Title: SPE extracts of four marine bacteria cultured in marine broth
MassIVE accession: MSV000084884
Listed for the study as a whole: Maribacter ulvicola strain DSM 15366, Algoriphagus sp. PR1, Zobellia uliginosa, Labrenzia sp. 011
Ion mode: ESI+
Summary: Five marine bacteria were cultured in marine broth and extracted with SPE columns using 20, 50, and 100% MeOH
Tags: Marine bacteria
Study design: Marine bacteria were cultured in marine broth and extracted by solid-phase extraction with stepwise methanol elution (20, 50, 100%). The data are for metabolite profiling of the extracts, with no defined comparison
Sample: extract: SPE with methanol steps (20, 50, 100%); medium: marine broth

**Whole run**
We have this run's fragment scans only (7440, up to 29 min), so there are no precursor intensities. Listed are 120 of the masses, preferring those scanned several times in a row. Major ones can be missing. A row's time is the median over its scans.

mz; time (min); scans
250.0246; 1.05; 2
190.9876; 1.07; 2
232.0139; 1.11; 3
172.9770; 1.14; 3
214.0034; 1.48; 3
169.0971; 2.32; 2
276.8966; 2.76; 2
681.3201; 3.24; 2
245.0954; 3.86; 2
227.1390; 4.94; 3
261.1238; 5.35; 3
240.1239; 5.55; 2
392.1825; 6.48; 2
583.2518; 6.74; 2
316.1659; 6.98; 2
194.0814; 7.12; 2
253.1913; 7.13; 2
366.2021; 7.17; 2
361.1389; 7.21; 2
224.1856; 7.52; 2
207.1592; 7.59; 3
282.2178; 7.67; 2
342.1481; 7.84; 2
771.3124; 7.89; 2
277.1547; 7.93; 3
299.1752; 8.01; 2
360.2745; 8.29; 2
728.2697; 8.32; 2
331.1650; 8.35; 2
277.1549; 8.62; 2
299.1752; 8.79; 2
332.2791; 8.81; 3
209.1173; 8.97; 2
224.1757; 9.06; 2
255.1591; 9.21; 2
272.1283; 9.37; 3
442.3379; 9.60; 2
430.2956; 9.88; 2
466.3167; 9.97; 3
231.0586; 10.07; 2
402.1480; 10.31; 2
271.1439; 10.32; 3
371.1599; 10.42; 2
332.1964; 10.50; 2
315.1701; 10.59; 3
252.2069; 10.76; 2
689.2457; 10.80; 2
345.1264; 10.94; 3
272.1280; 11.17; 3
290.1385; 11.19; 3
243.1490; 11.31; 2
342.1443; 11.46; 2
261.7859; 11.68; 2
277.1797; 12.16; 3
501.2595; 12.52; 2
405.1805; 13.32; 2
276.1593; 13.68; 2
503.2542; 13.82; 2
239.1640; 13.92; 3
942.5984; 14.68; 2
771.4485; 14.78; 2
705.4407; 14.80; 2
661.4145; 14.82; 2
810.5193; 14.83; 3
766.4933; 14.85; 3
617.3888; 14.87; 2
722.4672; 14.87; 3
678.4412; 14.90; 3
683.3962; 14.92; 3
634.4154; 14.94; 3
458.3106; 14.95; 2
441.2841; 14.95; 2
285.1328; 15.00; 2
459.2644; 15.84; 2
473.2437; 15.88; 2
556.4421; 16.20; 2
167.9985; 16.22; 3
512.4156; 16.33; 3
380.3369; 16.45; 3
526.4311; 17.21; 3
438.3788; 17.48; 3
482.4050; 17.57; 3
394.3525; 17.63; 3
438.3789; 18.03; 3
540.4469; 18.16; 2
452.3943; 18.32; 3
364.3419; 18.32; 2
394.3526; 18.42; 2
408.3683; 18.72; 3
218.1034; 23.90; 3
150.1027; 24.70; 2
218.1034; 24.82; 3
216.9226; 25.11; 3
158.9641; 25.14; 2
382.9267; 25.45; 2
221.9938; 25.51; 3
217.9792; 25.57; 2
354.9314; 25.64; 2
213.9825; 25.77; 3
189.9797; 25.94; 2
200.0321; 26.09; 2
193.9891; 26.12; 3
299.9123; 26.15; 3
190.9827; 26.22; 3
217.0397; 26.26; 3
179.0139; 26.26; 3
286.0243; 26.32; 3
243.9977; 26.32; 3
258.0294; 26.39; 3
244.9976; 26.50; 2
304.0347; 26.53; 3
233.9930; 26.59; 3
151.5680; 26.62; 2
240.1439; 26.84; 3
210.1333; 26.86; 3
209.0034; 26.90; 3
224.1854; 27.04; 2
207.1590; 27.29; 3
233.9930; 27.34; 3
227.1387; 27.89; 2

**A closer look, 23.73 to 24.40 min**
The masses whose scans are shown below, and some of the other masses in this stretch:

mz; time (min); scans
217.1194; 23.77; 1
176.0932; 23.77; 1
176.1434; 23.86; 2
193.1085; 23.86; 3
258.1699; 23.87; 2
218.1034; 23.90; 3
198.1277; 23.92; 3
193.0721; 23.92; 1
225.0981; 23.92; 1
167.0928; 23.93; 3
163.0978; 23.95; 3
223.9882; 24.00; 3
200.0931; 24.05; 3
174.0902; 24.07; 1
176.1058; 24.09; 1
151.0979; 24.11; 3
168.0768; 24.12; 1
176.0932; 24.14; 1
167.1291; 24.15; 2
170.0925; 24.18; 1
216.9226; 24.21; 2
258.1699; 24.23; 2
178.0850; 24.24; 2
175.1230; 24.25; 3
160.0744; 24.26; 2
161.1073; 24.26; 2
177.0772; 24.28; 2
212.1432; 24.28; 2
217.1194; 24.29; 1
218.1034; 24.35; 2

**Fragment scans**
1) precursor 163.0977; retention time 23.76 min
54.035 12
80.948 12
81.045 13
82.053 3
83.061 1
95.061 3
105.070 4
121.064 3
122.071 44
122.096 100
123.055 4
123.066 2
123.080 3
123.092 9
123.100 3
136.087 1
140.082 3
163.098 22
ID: Best ion formula, uncertain: C8H11N4+. Much of the strong signal is not assigned to this ion.

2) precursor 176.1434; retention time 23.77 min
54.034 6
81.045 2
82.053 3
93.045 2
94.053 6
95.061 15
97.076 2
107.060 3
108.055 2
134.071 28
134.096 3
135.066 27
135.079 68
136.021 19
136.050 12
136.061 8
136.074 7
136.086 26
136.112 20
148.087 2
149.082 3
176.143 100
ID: Best ion formula, uncertain: C12H18N+. The call may need more than this one scan.

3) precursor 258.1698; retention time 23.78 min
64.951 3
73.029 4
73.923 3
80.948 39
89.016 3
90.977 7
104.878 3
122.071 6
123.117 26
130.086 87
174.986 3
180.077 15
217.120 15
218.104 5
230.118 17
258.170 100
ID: Fragments with one fitting formula: 123.117 C9H15+, 122.071 C6H8N3+, 73.029 C3H5O2+.

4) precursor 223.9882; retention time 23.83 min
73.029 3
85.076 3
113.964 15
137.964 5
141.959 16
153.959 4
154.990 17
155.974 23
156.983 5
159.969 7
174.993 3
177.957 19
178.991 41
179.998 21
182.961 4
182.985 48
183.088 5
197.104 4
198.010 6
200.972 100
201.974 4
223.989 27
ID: Likely inorganic or metal-containing ion. (p = 0.80)

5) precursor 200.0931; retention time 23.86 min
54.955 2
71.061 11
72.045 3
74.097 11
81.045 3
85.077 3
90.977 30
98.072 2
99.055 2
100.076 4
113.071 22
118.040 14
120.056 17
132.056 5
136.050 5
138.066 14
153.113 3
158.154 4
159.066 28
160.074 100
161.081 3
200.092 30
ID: Best ion formula, uncertain: C10H10N5+. (p = 0.53).
Peak assignments: m/z 200.092 C10H10N5+ precursor | m/z 160.074 C8H8N4+• | m/z 159.066 C8H7N4+ (loss of C2H3N) | m/z 132.056 C7H6N3+ (loss of C3H4N2) | m/z 120.056 C6H6N3+ (loss of C4H4N2) | m/z 118.040 C6H4N3+ (loss of C4H6N2)

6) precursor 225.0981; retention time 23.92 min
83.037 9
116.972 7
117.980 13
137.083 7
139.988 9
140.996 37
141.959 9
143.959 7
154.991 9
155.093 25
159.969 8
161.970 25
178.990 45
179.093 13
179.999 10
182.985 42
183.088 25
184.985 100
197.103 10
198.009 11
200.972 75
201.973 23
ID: Best ion formula, uncertain: C9H13N4O3+. The call may need more than this one scan. Much of the strong signal is not assigned to this ion.

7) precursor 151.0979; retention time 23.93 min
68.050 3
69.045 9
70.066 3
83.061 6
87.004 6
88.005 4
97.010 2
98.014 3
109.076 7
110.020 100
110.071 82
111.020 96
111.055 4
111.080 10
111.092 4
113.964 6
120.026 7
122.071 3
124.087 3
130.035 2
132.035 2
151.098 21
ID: Best ion formula, uncertain: C7H11N4+. Much of the strong signal is not assigned to this ion.

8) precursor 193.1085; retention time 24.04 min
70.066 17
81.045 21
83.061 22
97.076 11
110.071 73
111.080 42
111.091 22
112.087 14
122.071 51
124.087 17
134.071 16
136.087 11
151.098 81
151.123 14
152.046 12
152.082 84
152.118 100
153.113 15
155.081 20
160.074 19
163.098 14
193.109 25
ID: Best ion formula, uncertain: C9H13N4O+. This ion alone may not settle the call. (p = 0.90).
Peak assignments: m/z 193.109 C9H13N4O+ precursor | m/z 163.098 C8H11N4+ (loss of CH2O) | m/z 160.074 C8H8N4+• | m/z 152.082 C7H10N3O+ (loss of C2H3N) | m/z 151.098 C7H11N4+ (loss of C2H2O) | m/z 136.087 C7H10N3+ (loss of C2H3NO) | m/z 134.071 C7H8N3+ (loss of C2H5NO) | m/z 124.087 C6H10N3+ (loss of C3H3NO) | m/z 122.071 C6H8N3+ (loss of C3H5NO) | m/z 112.087 C5H10N3+ (loss of C4H3NO) | m/z 111.091 C6H11N2+ (loss of C3H2N2O) | m/z 111.080 C7H11O+ (loss of C2H2N4) | m/z 110.071 C5H8N3+ (loss of C4H5NO) | m/z 97.076 C5H9N2+ (loss of C4H4N2O) | m/z 83.061 C4H7N2+ | m/z 81.045 C4H5N2+ | m/z 70.066 C4H8N+

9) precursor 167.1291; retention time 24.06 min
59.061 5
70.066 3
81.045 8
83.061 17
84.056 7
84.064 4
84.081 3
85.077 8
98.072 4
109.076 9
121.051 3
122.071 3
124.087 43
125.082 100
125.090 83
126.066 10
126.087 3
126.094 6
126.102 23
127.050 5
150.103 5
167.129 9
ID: Composition C8H15N4+; not identified further. (p = 0.99).
Peak assignments: m/z 167.129 C8H15N4+ precursor | m/z 150.103 C8H12N3+ (loss of NH3) | m/z 126.102 C6H12N3+ (loss of C2H3N) | m/z 125.082 C5H9N4+ (loss of C3H6) | m/z 124.087 C6H10N3+ (loss of C2H5N) | m/z 109.076 C6H9N2+ (loss of C2H6N2) | m/z 85.077 C4H9N2+ (loss of C4H6N2) | m/z 84.056 C3H6N3+ (loss of C5H9N) | m/z 83.061 C4H7N2+ (loss of C4H8N2) | m/z 81.045 C4H5N2+ (loss of C4H10N2) | m/z 59.061 C2H7N2+

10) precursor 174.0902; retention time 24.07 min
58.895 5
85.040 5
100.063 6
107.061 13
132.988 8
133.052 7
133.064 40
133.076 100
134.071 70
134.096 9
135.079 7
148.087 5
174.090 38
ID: Fragments with one fitting formula: 134.096 C9H12N+, 133.076 C8H9N2+, 107.061 C6H7N2+.

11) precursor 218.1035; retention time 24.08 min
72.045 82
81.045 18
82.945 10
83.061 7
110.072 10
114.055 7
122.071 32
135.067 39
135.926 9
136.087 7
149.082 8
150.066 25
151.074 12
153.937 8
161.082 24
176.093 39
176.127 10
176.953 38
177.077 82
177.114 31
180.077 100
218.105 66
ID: Losses from the precursor: C2H2O to 176.093, C6H10O4 to 72.045. Fragments with one fitting formula: 114.055 C5H8NO2+, 83.061 C4H7N2+, 81.045 C4H5N2+, 72.045 C3H6NO+.

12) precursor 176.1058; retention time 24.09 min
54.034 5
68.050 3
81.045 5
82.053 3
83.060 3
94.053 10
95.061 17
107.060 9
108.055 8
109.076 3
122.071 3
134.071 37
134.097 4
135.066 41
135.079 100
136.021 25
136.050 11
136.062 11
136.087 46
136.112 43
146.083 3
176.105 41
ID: Fragments with one fitting formula: 136.112 C9H14N+, 136.087 C7H10N3+, 108.055 C5H6N3+, 107.060 C6H7N2+.

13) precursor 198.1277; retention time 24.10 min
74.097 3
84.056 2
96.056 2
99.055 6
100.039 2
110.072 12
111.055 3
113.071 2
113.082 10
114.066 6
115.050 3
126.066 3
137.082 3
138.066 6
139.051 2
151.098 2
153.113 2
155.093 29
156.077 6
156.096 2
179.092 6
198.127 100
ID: Fragments with one fitting formula: 74.097 C4H12N+.

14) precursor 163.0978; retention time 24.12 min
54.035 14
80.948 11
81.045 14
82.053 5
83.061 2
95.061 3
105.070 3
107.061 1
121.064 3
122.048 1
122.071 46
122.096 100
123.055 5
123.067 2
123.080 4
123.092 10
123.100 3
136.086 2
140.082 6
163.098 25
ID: Best ion formula, uncertain: C8H11N4+.

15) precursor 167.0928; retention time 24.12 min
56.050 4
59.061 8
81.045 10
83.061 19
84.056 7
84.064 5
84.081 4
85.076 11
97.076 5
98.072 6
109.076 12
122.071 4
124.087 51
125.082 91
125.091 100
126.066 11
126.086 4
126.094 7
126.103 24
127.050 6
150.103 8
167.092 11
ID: Best ion formula, uncertain: C7H11N4O+. (p = 0.59).
Peak assignments: m/z 167.092 C7H11N4O+ precursor | m/z 126.066 C5H8N3O+ (loss of C2H3N) | m/z 125.082 C5H9N4+ (loss of C2H2O) | m/z 124.087 C6H10N3+ (loss of HNCO) | m/z 122.071 C6H8N3+ (loss of CH3NO) | m/z 109.076 C6H9N2+ (loss of CH2N2O) | m/z 98.072 C4H8N3+ (loss of C3H3NO) | m/z 97.076 C5H9N2+ (loss of C2H2N2O) | m/z 85.076 C4H9N2+ (loss of C3H2N2O) | m/z 84.081 C5H10N+ (loss of C2HN3O) | m/z 84.056 C3H6N3+ (loss of C4H5NO) | m/z 83.061 C4H7N2+ (loss of C3H4N2O) | m/z 81.045 C4H5N2+ (loss of C3H6N2O) | m/z 59.061 C2H7N2+

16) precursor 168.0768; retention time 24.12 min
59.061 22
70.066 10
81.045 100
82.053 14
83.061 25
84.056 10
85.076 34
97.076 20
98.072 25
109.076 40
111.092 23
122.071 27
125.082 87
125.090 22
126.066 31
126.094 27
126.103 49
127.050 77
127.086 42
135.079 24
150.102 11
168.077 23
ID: Best ion formula, uncertain: C7H10N3O2+. (p = 0.86).
Peak assignments: m/z 168.077 C7H10N3O2+ precursor | m/z 127.050 C5H7N2O2+ (loss of C2H3N) | m/z 126.066 C5H8N3O+ (loss of C2H2O) | m/z 122.071 C6H8N3+ (loss of CH2O2) | m/z 109.076 C6H9N2+ (loss of CHNO2) | m/z 98.072 C4H8N3+ (loss of C3H2O2) | m/z 97.076 C5H9N2+ (loss of C2HNO2) | m/z 85.076 C4H9N2+ (loss of C3HNO2) | m/z 84.056 C3H6N3+ (loss of C4H4O2) | m/z 83.061 C4H7N2+ (loss of C3H3NO2) | m/z 81.045 C4H5N2+ (loss of C3H5NO2) | m/z 70.066 C4H8N+ (loss of C3H2N2O2) | m/z 59.061 C2H7N2+

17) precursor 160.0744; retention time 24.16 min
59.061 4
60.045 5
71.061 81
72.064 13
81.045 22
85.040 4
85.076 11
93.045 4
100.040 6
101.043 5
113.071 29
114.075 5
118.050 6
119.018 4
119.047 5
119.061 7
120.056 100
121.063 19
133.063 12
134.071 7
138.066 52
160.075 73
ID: Losses from the precursor: HCN to 133.063. Fragments with one fitting formula: 119.061 C7H7N2+, 81.045 C4H5N2+.

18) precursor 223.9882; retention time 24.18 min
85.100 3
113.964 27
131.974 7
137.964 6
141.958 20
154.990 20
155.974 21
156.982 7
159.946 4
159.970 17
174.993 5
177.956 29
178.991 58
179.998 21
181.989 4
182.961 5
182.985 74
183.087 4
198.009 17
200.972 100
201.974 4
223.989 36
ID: Likely inorganic or metal-containing ion. (p = 0.80)

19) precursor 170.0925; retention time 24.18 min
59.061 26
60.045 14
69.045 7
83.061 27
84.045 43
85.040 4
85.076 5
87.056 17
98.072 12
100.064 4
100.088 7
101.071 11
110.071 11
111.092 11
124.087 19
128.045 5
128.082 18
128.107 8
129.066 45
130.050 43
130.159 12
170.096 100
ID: Losses from the precursor: C2H2O to 128.082, CH2O2 to 124.087, C2H4O2 to 110.071. Fragments with one fitting formula: 129.066 C5H9N2O2+, 111.092 C6H11N2+, 101.071 C4H9N2O+, 87.056 C3H7N2O+, 85.076 C4H9N2+, 85.040 C3H5N2O+, 84.045 C4H6NO+, 83.061 C4H7N2+, 69.045 C3H5N2+, 60.045 C2H6NO+, 59.061 C2H7N2+.

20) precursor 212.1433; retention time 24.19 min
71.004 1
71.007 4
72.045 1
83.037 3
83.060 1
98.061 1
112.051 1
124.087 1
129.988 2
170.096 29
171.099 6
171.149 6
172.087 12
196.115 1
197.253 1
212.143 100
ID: Likely formula C15H17N ([M+H]+, ion C15H18N+). (p = 0.83).
Candidates, with the chance of each: pronethalol, CC(C)NCC(O)c1ccc2ccccc2c1 as [M+H-H2O]+ (0.14) | N-phenyl-4-propan-2-ylaniline, CC(C)c1ccc(Nc2ccccc2)cc1 as [M+H]+ (0.04) | something else (0.82)
Peak assignments: m/z 212.143 C15H18N+ precursor | m/z 170.096 C12H12N+ (loss of C3H6)

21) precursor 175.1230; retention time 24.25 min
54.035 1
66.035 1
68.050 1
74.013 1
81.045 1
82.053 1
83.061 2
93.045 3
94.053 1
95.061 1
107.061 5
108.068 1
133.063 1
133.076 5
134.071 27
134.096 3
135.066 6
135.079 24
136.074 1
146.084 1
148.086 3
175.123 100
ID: Losses from the precursor: C3H6 to 133.076, C5H8 to 107.061. Fragments with one fitting formula: 134.096 C9H12N+, 133.076 C8H9N2+, 107.061 C6H7N2+, 93.045 C5H5N2+, 83.061 C4H7N2+.

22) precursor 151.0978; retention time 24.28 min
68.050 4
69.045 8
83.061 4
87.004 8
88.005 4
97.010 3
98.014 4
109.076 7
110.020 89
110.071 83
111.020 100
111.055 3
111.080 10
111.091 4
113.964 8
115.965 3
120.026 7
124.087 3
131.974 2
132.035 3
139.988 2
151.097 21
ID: Best ion formula, uncertain: C7H11N4+. Much of the strong signal is not assigned to this ion.

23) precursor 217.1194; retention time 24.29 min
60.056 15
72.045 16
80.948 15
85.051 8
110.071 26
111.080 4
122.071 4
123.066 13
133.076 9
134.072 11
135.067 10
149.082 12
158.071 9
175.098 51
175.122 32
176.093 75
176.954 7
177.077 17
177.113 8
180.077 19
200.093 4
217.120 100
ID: Best ion formula, uncertain: C10H13N6+. (p = 0.81).
Peak assignments: m/z 217.120 C10H13N6+ precursor | m/z 200.093 C10H10N5+ (loss of NH3) | m/z 176.093 C8H10N5+ (loss of C2H3N) | m/z 175.098 C9H11N4+ (loss of CH2N2) | m/z 158.071 C9H8N3+ (loss of CH5N3) | m/z 149.082 C7H9N4+ (loss of C3H4N2) | m/z 135.067 C6H7N4+ (loss of C4H6N2) | m/z 134.072 C7H8N3+ (loss of C3H5N3) | m/z 133.076 C8H9N2+ (loss of C2H4N4) | m/z 123.066 C5H7N4+ (loss of C5H6N2) | m/z 122.071 C6H8N3+ (loss of C4H5N3) | m/z 110.071 C5H8N3+

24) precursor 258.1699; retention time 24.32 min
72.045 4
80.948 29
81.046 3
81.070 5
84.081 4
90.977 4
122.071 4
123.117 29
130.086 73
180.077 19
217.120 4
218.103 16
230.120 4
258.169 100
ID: Fragments with one fitting formula: 123.117 C9H15+, 84.081 C5H10N+, 81.070 C6H9+.

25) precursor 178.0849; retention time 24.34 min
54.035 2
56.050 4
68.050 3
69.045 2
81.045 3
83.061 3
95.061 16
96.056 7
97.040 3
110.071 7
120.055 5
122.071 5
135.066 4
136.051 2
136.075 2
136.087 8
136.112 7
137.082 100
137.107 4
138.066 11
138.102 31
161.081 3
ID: Fragments with one fitting formula: 138.066 C6H8N3O+, 136.087 C7H10N3+.

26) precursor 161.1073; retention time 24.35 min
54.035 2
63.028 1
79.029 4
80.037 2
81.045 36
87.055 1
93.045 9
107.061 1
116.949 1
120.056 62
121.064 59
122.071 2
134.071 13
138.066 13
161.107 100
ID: Best ion formula, uncertain: C10H13N2+.

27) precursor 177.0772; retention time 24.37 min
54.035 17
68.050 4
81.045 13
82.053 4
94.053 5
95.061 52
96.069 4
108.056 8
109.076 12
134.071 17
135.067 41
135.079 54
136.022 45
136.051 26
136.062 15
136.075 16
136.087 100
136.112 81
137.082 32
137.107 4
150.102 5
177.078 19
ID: Best ion formula, uncertain: C8H9N4O+. (p = 0.60).
Peak assignments: m/z 177.078 C8H9N4O+ precursor | m/z 136.075 C6H8N4+• | m/z 136.051 C6H6N3O+ (loss of C2H3N) | m/z 135.079 C7H9N3+• | m/z 135.067 C6H7N4+ (loss of C2H2O) | m/z 134.071 C7H8N3+ (loss of HNCO) | m/z 109.076 C6H9N2+ (loss of C2N2O) | m/z 108.056 C5H6N3+ (loss of C3H3NO) | m/z 95.061 C5H7N2+ (loss of C3H2N2O) | m/z 81.045 C4H5N2+ (loss of C4H4N2O) | m/z 68.050 C4H6N+ | m/z 54.035 C3H4N+

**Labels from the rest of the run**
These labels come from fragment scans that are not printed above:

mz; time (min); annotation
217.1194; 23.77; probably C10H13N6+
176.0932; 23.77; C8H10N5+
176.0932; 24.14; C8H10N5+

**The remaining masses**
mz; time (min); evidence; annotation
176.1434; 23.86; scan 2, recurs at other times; tentatively C12H18N+ (perhaps background, or a peak's tail)
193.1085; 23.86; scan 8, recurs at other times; tentatively C9H13N4O+ (perhaps background, or a peak's tail)
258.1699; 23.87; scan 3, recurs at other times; not assigned (perhaps background, or a peak's tail)
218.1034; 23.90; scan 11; not assigned
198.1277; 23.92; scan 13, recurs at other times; not assigned (perhaps background, or a peak's tail)
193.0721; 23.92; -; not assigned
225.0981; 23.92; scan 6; tentatively C9H13N4O3+ (the spectrum may be mixed)
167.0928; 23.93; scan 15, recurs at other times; tentatively C7H11N4O+ (perhaps background, or a peak's tail)
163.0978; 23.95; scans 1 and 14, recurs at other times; tentatively C8H11N4+ (the spectrum may be mixed) (perhaps background, or a peak's tail)
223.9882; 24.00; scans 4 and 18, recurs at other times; probably an inorganic or metal-containing ion (perhaps background, or a peak's tail)
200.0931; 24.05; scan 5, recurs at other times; tentatively C10H10N5+ (perhaps background, or a peak's tail)
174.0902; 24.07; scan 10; not assigned
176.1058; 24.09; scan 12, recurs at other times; not assigned (perhaps background, or a peak's tail)
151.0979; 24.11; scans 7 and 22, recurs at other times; tentatively C7H11N4+ (the spectrum may be mixed) (perhaps background, or a peak's tail)
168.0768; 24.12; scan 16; tentatively C7H10N3O2+
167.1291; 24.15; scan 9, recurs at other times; C8H15N4+ (perhaps background, or a peak's tail)
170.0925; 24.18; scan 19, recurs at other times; not assigned (perhaps background, or a peak's tail)
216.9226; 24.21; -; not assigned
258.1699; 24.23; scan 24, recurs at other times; not assigned (perhaps background, or a peak's tail)
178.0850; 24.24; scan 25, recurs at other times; not assigned (perhaps background, or a peak's tail)
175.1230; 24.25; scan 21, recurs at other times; not assigned (perhaps background, or a peak's tail)
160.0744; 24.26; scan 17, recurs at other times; not assigned (perhaps background, or a peak's tail)
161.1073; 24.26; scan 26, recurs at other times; tentatively C10H13N2+ (perhaps background, or a peak's tail)
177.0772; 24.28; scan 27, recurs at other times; tentatively C8H9N4O+ (perhaps background, or a peak's tail)
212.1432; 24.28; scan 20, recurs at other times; probably C15H17N [M+H]+ (perhaps background, or a peak's tail)
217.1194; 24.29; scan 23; tentatively C10H13N6+
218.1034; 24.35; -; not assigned